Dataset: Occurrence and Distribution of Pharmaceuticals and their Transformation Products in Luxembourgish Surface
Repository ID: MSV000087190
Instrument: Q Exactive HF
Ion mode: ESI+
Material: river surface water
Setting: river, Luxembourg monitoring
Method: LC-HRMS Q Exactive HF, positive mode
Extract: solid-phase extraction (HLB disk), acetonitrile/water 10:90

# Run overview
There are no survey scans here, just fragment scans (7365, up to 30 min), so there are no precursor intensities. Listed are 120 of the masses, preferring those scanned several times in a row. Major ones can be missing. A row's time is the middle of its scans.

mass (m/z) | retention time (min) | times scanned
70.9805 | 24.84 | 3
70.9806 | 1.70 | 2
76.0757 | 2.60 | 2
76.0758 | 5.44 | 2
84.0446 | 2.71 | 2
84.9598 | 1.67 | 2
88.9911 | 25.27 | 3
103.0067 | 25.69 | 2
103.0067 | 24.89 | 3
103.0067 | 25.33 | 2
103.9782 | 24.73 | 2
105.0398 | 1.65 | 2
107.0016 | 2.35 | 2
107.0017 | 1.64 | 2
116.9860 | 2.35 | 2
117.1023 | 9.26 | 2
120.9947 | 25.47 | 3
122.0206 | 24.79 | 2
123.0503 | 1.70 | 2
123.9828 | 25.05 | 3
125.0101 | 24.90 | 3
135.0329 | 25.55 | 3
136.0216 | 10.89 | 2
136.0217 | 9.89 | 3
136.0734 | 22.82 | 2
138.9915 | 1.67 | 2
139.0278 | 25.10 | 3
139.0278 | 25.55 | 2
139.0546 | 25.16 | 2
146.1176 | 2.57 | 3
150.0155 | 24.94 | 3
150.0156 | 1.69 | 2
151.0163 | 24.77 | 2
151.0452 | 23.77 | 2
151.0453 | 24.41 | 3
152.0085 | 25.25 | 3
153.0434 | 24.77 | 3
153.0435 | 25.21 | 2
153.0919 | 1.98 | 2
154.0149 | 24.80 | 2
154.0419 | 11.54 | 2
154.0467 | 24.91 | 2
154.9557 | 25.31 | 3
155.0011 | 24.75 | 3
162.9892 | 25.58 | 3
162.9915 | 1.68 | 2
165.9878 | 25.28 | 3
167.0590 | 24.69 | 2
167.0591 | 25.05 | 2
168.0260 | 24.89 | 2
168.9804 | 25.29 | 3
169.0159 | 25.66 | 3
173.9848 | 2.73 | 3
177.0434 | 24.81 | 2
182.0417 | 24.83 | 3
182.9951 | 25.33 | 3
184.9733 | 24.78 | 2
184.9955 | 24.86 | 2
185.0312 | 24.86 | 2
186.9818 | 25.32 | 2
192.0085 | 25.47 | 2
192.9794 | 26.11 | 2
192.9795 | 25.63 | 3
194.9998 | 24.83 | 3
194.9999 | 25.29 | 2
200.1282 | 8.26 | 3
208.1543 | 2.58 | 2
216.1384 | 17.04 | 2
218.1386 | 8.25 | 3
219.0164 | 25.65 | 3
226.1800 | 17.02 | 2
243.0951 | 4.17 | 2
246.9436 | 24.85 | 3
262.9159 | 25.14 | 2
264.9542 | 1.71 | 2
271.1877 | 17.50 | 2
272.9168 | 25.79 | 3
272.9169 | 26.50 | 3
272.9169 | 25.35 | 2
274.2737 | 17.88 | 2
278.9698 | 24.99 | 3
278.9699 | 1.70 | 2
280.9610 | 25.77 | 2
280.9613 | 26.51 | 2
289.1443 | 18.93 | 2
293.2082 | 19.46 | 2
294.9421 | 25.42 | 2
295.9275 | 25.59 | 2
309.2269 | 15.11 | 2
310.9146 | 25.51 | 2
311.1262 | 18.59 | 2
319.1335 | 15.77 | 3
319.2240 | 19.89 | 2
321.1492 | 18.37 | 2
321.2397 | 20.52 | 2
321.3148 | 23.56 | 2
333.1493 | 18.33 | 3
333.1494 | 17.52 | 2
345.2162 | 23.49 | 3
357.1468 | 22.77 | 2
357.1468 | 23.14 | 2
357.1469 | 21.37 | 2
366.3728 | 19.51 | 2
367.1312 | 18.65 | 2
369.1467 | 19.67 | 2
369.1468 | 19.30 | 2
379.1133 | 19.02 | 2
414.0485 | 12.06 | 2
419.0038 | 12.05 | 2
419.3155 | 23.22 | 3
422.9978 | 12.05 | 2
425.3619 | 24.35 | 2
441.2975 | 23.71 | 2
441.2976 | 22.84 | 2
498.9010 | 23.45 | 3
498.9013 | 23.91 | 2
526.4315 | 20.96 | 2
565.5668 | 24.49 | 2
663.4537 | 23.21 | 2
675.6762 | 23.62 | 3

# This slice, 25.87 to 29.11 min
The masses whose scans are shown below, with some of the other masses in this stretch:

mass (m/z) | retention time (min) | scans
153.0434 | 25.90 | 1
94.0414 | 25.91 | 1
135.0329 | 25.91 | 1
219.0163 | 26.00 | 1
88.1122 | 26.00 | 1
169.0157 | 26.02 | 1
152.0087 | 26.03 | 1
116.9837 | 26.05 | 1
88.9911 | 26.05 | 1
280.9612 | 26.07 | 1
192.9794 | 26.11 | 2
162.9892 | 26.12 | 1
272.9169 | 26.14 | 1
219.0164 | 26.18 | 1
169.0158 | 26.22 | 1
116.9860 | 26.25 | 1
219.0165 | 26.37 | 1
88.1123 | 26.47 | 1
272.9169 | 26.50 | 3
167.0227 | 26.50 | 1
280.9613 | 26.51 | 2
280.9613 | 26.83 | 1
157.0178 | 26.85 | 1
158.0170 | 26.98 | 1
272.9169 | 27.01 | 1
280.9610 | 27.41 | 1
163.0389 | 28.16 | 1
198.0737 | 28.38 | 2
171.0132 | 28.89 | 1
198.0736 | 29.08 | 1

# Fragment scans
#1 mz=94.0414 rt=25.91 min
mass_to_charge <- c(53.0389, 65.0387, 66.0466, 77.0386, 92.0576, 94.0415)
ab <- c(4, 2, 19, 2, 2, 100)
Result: Mass differences fit CO to 66.0466. Small ions: 77.0386 C6H5+, 65.0387 C5H5+, 53.0389 C4H5+. Formula: undetermined. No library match.

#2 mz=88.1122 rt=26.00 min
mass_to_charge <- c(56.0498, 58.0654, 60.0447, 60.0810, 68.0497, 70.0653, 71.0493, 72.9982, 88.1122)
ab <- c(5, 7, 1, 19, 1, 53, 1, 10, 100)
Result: C5H14N+; most likely C5H13N as [M+H]+. No structure assigned.

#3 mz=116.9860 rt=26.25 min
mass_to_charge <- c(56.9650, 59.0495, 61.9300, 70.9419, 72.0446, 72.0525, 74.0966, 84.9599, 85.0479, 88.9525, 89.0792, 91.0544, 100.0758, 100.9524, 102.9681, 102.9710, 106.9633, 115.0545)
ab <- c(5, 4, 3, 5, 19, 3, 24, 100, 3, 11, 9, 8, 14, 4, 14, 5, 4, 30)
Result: Reads as inorganic or metal-containing ion. (p = 0.80)

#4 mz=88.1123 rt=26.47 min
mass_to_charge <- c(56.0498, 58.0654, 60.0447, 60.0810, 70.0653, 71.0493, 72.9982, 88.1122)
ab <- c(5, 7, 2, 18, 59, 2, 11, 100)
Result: C5H14N+; most likely C5H13N as [M+H]+. No structure assigned.

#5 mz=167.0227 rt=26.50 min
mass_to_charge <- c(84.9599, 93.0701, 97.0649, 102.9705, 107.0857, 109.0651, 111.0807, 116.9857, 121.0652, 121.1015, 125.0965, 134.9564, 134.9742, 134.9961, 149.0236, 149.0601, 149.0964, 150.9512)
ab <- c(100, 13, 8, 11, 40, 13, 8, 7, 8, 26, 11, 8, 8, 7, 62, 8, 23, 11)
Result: Formula: undetermined. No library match.

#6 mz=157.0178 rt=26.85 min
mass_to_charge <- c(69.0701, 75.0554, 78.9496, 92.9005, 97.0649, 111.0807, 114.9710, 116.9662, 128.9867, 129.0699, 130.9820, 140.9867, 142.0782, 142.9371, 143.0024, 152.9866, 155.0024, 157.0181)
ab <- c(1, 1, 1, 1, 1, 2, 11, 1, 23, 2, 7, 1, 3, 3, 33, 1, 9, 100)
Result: Mass differences fit C2H4 to 128.9867, C3H6 to 114.9710. Formula: undetermined. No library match.

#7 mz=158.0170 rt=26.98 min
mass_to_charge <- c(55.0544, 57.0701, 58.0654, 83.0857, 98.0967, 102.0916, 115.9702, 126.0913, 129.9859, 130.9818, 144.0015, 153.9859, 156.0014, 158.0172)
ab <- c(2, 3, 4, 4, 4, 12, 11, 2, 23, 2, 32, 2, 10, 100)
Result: Reads as metal adduct ion. (p = 0.65)

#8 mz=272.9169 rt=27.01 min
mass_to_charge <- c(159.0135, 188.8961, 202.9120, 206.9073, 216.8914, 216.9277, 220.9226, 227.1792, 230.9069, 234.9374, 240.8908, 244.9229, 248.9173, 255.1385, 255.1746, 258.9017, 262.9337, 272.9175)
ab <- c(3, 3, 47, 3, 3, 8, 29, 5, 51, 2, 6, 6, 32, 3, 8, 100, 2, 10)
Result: Reads as inorganic or metal-containing ion. (p = 0.80)

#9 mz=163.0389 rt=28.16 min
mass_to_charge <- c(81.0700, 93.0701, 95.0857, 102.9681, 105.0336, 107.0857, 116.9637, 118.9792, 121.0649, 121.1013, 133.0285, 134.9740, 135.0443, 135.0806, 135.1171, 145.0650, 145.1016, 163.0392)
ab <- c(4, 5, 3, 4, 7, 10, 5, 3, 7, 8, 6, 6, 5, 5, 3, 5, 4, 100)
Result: Ion formula C9H7O3+; adduct and structure open.

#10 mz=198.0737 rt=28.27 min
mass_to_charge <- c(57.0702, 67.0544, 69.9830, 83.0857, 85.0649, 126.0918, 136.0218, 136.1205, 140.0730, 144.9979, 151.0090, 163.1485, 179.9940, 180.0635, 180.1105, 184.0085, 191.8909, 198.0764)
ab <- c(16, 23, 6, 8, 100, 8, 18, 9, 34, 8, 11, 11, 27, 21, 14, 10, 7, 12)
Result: Tentative composition C7H13NNaO4+. (p = 0.59).
Peak assignments: 57.0702 = C4H9+ | 67.0544 = C5H7+ | 83.0857 = C6H11+ | 85.0649 = C5H9O+ | 180.0635 = C7H11NNaO3+ loss of H2O | 198.0764 = precursor

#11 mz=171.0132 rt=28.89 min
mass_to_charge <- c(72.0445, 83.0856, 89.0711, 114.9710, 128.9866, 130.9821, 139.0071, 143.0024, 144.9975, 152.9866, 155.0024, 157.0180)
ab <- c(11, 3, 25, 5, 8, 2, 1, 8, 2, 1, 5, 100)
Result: Formula: undetermined. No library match.

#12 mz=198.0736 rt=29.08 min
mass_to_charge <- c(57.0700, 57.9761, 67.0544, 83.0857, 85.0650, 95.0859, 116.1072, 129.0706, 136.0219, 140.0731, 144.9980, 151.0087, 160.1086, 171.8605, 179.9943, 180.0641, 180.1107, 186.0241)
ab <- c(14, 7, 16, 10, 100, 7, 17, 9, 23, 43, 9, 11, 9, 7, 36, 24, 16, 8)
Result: Tentative composition C7H13NNaO4+. (p = 0.59).
Peak assignments: 57.0700 = C4H9+ | 67.0544 = C5H7+ | 83.0857 = C6H11+ | 85.0650 = C5H9O+ | 95.0859 = C7H11+ | 180.0641 = C7H11NNaO3+ loss of H2O

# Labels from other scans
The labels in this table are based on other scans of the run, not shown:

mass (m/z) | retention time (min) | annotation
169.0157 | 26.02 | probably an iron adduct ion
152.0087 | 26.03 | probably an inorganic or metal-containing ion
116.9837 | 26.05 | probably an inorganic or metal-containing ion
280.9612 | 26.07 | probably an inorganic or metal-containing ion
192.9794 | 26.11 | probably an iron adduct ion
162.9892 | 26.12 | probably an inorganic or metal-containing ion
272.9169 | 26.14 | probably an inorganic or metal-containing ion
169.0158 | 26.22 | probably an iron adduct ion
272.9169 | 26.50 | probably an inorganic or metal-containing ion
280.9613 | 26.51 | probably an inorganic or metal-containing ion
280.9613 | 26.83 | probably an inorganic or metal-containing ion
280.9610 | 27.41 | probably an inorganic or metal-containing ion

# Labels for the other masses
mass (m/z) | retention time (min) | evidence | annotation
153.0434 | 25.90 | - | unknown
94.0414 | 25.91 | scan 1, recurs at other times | unknown (perhaps background, or a peak's tail)
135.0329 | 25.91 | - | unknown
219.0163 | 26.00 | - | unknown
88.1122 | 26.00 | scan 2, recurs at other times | probably C5H13N [M+H]+ (perhaps background, or a peak's tail)
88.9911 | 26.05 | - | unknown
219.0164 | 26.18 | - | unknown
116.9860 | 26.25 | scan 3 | probably an inorganic or metal-containing ion
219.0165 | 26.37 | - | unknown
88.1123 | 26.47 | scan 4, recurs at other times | probably C5H13N [M+H]+ (perhaps background, or a peak's tail)
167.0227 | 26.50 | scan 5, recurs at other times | unknown (perhaps background, or a peak's tail)
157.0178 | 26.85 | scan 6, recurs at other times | unknown (perhaps background, or a peak's tail)
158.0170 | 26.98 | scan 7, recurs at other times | probably a metal adduct ion (perhaps background, or a peak's tail)
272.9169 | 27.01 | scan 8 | probably an inorganic or metal-containing ion
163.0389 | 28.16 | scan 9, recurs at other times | probably C9H7O3+ (perhaps background, or a peak's tail)
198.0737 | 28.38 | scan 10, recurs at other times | tentatively C7H13NNaO4+ (perhaps background, or a peak's tail)
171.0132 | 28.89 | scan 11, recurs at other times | unknown (perhaps background, or a peak's tail)
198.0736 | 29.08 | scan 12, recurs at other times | tentatively C7H13NNaO4+ (perhaps background, or a peak's tail)